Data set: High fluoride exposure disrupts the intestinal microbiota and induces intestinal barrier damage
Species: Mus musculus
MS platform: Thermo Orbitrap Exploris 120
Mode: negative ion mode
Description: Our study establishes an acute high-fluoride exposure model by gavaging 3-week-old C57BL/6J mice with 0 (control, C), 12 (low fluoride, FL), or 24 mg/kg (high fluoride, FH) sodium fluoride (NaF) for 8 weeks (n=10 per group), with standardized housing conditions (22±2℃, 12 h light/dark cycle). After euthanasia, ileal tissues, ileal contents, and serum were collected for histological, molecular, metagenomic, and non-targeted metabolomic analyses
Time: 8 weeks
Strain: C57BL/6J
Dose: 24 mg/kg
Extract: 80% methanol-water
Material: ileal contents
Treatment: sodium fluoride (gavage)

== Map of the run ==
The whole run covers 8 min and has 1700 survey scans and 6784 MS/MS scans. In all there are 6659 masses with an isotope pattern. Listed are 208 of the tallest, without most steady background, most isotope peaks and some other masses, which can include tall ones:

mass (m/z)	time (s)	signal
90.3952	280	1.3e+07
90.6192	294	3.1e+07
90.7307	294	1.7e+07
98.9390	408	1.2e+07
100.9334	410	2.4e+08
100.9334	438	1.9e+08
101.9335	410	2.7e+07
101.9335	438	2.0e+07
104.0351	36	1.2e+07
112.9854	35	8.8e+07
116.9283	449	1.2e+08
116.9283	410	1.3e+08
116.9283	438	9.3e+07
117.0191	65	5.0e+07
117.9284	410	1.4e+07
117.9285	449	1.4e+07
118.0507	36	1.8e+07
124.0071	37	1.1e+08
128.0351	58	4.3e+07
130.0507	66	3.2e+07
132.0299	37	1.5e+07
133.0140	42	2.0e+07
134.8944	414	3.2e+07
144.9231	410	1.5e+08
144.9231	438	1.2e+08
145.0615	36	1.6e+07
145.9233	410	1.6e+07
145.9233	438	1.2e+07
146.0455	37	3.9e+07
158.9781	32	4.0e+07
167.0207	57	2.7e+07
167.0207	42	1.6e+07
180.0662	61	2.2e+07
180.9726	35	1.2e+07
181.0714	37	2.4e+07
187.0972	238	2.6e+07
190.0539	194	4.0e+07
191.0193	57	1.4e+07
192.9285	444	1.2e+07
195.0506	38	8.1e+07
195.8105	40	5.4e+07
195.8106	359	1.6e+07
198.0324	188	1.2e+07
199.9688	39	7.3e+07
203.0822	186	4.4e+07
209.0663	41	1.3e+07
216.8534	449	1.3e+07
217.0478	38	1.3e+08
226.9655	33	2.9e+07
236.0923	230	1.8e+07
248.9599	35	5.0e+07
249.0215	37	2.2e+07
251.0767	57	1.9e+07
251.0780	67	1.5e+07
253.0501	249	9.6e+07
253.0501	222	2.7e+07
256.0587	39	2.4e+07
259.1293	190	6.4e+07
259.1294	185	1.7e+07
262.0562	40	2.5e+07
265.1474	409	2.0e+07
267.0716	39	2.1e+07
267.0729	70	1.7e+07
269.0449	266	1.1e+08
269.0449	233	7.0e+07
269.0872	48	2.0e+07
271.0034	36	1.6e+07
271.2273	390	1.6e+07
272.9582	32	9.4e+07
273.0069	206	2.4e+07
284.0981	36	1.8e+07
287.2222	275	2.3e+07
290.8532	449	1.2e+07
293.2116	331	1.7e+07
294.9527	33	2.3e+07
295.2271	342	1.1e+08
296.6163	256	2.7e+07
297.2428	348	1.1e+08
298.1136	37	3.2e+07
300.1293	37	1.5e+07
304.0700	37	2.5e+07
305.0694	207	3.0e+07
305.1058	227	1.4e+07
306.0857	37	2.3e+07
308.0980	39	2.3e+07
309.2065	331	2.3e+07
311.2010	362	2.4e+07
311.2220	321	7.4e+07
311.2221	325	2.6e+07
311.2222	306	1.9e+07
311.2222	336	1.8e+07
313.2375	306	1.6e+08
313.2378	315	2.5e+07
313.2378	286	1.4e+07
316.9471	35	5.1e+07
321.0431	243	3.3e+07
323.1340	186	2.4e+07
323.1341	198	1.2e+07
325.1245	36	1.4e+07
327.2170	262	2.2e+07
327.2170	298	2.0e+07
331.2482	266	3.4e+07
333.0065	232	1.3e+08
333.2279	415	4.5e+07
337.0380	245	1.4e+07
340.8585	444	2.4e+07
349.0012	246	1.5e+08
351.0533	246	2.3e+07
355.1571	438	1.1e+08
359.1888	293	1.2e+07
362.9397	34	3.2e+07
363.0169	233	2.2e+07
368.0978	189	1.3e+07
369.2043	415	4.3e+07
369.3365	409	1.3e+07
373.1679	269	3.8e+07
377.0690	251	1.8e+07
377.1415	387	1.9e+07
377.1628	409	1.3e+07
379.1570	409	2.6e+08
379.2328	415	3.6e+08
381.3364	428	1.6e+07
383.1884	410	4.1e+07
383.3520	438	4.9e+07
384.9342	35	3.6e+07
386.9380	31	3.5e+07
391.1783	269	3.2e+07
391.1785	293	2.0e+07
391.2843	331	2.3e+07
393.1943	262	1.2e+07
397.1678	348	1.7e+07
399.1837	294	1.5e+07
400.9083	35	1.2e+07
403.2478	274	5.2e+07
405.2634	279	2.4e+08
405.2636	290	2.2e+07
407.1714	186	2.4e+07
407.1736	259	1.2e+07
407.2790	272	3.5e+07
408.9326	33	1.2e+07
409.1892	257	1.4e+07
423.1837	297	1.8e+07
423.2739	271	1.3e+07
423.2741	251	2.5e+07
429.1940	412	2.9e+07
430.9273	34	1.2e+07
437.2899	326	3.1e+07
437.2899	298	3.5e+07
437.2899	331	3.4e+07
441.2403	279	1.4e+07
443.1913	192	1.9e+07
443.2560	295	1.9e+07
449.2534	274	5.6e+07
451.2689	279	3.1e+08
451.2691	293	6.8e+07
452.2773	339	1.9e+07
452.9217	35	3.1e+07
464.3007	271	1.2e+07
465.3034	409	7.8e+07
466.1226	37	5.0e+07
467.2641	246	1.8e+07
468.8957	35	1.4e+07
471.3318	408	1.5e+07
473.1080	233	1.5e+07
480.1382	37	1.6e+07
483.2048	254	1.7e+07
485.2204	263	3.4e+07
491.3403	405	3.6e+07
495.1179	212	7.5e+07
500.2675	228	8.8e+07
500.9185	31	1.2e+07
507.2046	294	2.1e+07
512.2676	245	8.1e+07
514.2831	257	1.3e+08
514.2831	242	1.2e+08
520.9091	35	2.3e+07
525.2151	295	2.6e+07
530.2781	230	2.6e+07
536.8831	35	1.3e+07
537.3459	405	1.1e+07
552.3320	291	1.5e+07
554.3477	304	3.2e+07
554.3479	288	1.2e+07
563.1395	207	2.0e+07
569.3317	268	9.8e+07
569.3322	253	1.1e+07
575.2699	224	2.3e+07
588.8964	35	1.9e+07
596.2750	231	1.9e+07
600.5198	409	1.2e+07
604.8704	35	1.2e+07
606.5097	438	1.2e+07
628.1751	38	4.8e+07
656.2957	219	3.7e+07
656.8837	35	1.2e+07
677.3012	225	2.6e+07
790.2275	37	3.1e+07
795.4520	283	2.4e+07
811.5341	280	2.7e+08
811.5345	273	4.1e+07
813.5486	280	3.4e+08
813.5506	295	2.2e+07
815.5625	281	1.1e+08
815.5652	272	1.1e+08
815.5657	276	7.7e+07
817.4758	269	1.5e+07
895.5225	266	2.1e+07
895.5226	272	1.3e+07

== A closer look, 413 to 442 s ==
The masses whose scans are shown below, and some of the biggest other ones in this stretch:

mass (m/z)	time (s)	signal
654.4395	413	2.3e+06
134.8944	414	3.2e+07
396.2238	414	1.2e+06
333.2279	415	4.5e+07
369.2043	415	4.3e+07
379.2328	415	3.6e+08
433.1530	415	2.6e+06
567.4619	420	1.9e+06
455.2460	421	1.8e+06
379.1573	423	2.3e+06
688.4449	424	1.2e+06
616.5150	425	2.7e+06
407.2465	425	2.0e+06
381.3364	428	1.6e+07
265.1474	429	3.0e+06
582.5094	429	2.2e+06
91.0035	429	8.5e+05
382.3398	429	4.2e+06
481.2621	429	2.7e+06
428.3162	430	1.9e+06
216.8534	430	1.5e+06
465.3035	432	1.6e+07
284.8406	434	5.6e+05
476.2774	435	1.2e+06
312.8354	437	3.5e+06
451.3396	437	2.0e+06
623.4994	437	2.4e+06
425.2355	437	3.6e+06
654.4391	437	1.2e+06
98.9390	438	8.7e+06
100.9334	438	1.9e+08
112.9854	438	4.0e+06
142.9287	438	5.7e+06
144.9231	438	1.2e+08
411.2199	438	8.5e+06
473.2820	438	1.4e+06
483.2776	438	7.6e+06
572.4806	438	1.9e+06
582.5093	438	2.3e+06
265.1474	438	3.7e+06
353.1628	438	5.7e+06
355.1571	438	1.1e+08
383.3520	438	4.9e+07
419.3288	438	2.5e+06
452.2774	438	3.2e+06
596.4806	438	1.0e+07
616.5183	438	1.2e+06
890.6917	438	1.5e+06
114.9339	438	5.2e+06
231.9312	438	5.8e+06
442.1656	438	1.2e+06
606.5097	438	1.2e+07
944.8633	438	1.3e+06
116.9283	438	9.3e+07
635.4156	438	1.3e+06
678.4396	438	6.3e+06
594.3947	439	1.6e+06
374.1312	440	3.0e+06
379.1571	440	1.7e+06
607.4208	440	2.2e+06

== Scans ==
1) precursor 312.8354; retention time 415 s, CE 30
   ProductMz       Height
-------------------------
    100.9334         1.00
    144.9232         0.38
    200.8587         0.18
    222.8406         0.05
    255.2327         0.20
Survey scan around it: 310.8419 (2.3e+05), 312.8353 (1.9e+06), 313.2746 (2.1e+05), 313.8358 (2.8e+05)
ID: Reads as inorganic or metal-containing ion.

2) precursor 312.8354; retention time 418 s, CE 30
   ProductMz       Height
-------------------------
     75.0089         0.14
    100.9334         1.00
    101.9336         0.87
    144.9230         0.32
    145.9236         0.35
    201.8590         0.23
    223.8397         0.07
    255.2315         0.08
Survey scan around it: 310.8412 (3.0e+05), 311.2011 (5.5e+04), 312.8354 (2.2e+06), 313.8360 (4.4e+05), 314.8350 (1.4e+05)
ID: Reads as inorganic or metal-containing ion.

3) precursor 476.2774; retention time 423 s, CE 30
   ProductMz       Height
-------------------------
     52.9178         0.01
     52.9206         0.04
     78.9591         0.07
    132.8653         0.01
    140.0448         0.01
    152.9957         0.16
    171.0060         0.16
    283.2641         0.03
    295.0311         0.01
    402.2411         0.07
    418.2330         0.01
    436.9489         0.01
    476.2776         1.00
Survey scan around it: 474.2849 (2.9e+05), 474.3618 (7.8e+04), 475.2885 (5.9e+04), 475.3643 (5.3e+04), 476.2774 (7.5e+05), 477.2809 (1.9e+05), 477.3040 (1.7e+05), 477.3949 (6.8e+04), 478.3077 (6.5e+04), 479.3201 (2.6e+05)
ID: The ion is C23H43NO7P-.
Peak formulas, by exact mass: m/z 78.9591 O3P- | m/z 152.9957 C3H6O5P- | m/z 171.0060 C3H8O6P- | m/z 283.2641 C18H35O2- | m/z 402.2411 C20H37NO5P- (loss of C3H6O2) | m/z 476.2776 precursor

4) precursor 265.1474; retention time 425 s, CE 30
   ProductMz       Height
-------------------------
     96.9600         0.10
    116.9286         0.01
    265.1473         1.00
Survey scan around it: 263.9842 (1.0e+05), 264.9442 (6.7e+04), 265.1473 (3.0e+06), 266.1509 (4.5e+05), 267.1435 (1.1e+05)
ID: Dodecyl sulfate, CCCCCCCCCCCCOS(=O)(=O)O or a close isomer (C12H26O4S, [M-H]-). Likely class: Organic sulfuric acids and derivatives.
Peak formulas, by exact mass: m/z 96.9600 HO4S- | m/z 265.1473 precursor

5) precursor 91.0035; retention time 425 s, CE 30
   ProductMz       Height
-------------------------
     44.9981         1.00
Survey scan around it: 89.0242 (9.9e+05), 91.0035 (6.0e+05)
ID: The ion is C2H3O4-. This scan alone may not settle the call.
Peak formulas, by exact mass: m/z 44.9981 CHO2- (loss of CH2O2)

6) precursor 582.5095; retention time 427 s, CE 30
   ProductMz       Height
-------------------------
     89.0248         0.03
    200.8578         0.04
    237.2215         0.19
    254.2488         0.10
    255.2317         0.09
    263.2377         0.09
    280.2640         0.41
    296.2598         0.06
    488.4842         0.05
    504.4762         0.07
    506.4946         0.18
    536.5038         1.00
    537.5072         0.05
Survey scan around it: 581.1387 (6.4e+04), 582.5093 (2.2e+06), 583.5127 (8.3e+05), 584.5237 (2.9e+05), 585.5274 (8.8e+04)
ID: The ion is C35H68NO5-.
Peak formulas, by exact mass: m/z 237.2215 C16H29O- | m/z 254.2488 C16H32NO- | m/z 255.2317 C16H31O2- | m/z 263.2377 C18H31O- | m/z 280.2640 C18H34NO- | m/z 296.2598 C18H34NO2- | m/z 504.4762 C33H62NO2- (loss of C2H6O3) | m/z 506.4946 C33H64NO2- (loss of C2H4O3) | m/z 536.5038 C34H66NO3- (loss of CH2O2)

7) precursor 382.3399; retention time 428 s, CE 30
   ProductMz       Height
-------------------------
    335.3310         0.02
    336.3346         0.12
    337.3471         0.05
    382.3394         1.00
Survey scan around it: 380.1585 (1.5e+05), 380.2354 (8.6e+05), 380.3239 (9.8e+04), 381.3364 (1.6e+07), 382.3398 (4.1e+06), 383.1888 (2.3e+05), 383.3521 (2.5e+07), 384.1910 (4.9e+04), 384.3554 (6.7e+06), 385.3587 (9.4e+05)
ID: The ion is C24H45O3-. What was isolated is the M+1 isotope of that ion.

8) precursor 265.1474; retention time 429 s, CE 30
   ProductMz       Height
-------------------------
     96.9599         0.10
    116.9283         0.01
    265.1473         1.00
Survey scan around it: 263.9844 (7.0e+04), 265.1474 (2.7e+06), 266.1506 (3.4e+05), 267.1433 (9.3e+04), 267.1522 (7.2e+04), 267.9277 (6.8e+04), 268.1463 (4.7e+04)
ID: Dodecyl sulfate, CCCCCCCCCCCCOS(=O)(=O)O or a close isomer (C12H26O4S, [M-H]-). Likely class: Organic sulfuric acids and derivatives.
Peak formulas, by exact mass: m/z 96.9599 HO4S- | m/z 265.1473 precursor

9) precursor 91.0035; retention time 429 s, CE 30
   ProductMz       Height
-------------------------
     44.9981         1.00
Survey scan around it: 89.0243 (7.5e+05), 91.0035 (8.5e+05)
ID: The ion is C2H3O4-. This scan alone may not settle the call.
Peak formulas, by exact mass: m/z 44.9981 CHO2- (loss of CH2O2)

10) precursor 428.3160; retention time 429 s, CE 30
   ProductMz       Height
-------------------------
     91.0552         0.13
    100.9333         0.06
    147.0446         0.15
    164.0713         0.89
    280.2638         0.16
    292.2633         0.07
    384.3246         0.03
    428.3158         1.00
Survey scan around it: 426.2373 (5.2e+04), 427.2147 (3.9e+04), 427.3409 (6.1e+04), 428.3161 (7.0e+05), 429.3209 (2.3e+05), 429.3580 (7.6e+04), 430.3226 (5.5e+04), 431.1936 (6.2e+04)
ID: Tentatively the lipid FA 18:1 amide of phenylalanine (C27H43NO3, [M-H]-).
Peak formulas, by exact mass: m/z 91.0552 C7H7- | m/z 147.0446 C9H7O2- | m/z 164.0713 C9H10NO2- | m/z 280.2638 C18H34NO- | m/z 292.2633 C19H34NO- | m/z 428.3158 precursor

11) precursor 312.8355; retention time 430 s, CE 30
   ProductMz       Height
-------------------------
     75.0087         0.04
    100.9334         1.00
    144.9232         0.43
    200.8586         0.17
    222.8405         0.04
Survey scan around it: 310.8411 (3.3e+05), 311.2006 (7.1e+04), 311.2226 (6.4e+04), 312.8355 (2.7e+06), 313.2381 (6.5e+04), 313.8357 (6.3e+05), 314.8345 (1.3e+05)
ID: Reads as inorganic or metal-containing ion.

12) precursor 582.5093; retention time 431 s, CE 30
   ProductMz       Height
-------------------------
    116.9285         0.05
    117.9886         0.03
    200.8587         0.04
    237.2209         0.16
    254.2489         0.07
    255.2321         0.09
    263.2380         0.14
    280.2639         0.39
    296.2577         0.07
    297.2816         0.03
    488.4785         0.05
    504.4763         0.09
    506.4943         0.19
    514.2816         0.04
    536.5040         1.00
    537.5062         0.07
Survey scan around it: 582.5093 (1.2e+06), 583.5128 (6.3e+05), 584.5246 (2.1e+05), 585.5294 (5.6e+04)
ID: The ion is C35H68NO5-. Likely class: Sphingolipids.
Peak formulas, by exact mass: m/z 237.2209 C16H29O- | m/z 254.2489 C16H32NO- | m/z 255.2321 C16H31O2- | m/z 263.2380 C18H31O- | m/z 280.2639 C18H34NO- | m/z 504.4763 C33H62NO2- (loss of C2H6O3) | m/z 506.4943 C33H64NO2- (loss of C2H4O3) | m/z 536.5040 C34H66NO3- (loss of CH2O2)

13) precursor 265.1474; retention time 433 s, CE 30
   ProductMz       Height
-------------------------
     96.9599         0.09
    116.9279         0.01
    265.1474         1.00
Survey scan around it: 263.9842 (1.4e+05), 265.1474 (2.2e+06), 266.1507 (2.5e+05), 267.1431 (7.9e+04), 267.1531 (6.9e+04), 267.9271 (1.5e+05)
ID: Dodecyl sulfate, CCCCCCCCCCCCOS(=O)(=O)O or a close isomer (C12H26O4S, [M-H]-). Likely class: Organic sulfuric acids and derivatives.
Peak formulas, by exact mass: m/z 96.9599 HO4S- | m/z 265.1474 precursor

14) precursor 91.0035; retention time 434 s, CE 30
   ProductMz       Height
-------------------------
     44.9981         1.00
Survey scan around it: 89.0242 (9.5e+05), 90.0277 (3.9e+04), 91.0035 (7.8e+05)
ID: The ion is C2H3O4-. This scan alone may not settle the call.
Peak formulas, by exact mass: m/z 44.9981 CHO2- (loss of CH2O2)

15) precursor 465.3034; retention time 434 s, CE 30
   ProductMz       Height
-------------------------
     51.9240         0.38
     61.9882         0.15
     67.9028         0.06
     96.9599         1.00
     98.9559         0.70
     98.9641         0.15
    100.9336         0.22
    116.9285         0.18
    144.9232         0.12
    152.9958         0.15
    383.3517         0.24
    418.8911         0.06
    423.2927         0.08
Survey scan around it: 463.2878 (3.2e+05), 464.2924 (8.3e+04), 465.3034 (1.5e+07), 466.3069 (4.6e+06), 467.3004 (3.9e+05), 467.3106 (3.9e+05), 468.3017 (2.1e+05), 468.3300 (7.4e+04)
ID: Ion formula probably C27H45O4S-. Much of the strong signal is not assigned to this ion.

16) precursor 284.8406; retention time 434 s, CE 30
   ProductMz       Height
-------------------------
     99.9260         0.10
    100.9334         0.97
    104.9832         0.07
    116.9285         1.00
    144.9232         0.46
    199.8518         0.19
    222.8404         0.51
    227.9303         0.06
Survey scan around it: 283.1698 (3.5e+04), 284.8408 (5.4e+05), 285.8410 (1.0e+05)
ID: Reads as inorganic or metal-containing ion.

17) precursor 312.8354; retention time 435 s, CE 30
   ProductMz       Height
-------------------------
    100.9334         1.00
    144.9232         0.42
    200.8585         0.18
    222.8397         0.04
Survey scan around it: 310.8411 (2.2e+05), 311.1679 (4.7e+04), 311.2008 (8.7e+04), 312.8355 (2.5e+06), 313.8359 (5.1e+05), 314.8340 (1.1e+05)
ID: Reads as inorganic or metal-containing ion.

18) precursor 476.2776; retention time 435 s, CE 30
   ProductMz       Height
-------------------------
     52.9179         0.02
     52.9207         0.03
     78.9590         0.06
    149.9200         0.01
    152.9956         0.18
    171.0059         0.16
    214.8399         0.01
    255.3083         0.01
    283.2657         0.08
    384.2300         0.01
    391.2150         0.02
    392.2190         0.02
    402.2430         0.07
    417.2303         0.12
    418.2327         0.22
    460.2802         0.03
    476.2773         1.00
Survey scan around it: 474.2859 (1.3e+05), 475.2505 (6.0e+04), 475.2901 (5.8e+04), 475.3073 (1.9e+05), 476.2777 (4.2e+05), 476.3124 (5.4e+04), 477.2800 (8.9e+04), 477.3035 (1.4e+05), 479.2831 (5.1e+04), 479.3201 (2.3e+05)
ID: Ion formula probably C23H43NO7P-. This scan alone may not settle the call.

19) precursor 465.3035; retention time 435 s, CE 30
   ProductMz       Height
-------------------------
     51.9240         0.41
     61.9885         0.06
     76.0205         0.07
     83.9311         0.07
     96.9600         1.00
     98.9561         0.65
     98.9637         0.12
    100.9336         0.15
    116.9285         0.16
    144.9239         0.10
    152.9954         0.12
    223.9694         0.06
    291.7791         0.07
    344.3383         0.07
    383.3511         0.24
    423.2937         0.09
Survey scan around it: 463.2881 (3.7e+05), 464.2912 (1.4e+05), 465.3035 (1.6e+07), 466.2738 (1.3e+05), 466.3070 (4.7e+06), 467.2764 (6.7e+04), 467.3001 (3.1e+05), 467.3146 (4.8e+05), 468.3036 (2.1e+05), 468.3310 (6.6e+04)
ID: [M-H]- of C27H46O4S; probably cholesterol sulfate, CC(C)CCCC(C)C1CCC2C3CC=C4CC(OS(=O)(=O)O)CCC4(C)C3CCC12C or a near isomer. Much of the strong signal is not assigned to this ion.

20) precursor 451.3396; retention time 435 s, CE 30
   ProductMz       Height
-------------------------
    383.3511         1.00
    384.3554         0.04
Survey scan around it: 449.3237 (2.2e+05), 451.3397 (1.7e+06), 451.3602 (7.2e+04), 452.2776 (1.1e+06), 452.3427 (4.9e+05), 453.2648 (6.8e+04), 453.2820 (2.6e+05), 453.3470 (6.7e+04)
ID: Ion formula probably C25H48NaO5-. This ion alone may not settle the call.

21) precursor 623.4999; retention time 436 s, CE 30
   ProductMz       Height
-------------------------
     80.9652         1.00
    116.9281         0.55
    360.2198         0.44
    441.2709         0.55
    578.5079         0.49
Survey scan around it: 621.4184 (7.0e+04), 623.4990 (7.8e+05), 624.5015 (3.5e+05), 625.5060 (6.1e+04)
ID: Reads as inorganic or metal-containing ion.

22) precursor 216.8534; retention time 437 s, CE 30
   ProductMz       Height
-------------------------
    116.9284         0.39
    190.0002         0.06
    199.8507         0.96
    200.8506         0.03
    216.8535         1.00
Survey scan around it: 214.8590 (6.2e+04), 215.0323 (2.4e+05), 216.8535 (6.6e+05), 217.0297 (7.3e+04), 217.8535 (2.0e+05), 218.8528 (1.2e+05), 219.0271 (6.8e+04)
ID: Reads as inorganic or metal-containing ion.

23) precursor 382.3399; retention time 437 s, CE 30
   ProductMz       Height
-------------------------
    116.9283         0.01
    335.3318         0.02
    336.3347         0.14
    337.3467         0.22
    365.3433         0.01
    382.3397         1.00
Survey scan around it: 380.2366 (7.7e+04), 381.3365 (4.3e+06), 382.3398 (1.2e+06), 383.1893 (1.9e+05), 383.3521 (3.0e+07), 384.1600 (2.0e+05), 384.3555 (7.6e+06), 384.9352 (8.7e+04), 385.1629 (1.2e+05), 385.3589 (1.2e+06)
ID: The ion is C24H45O3-. What was isolated is the M+1 isotope of that ion.

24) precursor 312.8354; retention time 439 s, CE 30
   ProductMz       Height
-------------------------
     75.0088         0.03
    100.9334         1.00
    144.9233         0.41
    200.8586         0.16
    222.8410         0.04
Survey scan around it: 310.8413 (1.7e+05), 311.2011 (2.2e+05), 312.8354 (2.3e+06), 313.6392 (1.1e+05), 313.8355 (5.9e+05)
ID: Reads as inorganic or metal-containing ion.

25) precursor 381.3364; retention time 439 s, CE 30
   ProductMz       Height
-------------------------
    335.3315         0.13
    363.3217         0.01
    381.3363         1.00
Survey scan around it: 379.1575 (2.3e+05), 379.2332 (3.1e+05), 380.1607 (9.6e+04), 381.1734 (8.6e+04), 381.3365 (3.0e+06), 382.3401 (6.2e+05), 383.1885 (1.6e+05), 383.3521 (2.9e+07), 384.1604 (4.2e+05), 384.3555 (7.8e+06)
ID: The ion is C24H45O3-. This scan alone may not settle the call.
Peak formulas, by exact mass: m/z 335.3315 C23H43O- (loss of CH2O2) | m/z 381.3363 precursor

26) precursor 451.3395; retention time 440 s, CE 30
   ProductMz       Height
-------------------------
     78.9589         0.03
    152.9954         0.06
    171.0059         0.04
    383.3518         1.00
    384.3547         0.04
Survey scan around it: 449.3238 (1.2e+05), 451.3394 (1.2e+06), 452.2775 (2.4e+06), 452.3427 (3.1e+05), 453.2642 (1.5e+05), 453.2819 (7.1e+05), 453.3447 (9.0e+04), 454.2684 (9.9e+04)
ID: Ion formula probably C25H48NaO5-. This ion alone may not settle the call.
Peak formulas, by exact mass: m/z 383.3518 C24H47O3- (loss of CHNaO2)

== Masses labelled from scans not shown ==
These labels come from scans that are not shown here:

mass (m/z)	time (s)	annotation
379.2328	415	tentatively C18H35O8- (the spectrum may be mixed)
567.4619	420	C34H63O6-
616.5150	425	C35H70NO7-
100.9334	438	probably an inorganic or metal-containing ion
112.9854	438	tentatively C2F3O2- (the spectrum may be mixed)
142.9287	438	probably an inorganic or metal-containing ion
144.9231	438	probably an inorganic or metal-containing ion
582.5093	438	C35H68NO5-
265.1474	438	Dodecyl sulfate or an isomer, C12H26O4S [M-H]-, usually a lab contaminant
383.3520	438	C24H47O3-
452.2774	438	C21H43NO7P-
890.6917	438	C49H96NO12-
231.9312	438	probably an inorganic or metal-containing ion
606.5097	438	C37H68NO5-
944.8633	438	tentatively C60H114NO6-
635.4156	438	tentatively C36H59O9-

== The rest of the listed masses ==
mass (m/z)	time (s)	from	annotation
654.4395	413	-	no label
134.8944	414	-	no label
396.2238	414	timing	probably [M+NO3]- of the molecule that gives 379.2328 (tentatively C17H34O6)
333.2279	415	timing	probably [M-H]- of the molecule that gives 379.2328 (tentatively C17H34O6)
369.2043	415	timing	probably [M+Cl]- of the molecule that gives 379.2328 (tentatively C17H34O6)
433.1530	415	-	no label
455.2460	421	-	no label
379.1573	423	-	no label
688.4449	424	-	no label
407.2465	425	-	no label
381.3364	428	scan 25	probably C24H45O3-
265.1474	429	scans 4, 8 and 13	Dodecyl sulfate or an isomer, C12H26O4S [M-H]-, usually a lab contaminant
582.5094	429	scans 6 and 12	C35H68NO5-
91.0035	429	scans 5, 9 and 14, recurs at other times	probably C2H3O4- (perhaps background, or a peak's tail)
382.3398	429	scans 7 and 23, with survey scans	probably an isotope peak of 381.3364
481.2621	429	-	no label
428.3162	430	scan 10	tentatively FA 18:1 amide of phenylalanine, C27H43NO3 [M-H]-
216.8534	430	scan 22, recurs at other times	probably an inorganic or metal-containing ion (perhaps background, or a peak's tail)
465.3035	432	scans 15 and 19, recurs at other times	likely cholesterol sulfate or an isomer, C27H46O4S [M-H]- (the spectrum may be mixed) (perhaps background, or a peak's tail)
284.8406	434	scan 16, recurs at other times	probably an inorganic or metal-containing ion (perhaps background, or a peak's tail)
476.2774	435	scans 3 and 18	C23H43NO7P-
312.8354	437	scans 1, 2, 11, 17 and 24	probably an inorganic or metal-containing ion
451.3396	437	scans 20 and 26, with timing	probably [M-H+HCOONa]- of the molecule that gives 383.3520 (C24H48O3)
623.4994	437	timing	probably [M+NO3]- of the molecule that gives 606.5097 (C36H67NO3)
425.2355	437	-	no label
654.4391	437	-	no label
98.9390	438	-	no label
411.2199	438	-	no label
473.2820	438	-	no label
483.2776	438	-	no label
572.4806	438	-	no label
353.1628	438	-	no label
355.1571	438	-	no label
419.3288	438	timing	probably [M+Cl]- of the molecule that gives 383.3520 (C24H48O3)
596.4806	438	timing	probably [M+Cl]- of the molecule that gives 606.5097 (C36H67NO3)
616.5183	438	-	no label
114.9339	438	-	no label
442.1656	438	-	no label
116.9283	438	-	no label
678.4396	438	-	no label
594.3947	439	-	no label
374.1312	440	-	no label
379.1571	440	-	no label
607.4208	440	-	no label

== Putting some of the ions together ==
- At 415 s, 4 masses probably come from one molecule, C17H34O6: 379.2328 [M+HCOO]-, 333.2279 [M-H]-, 369.2043 [M+Cl]- and 396.2238 [M+NO3]-.
- At 438 s, 3 masses probably come from one molecule, C24H48O3: 383.3520 [M-H]-, 419.3288 [M+Cl]- and 451.3396 [M-H+HCOONa]-.
- At 438 s, 3 masses probably come from one molecule, C36H67NO3: 606.5097 [M+HCOO]-, 596.4806 [M+Cl]- and 623.4994 [M+NO3]-.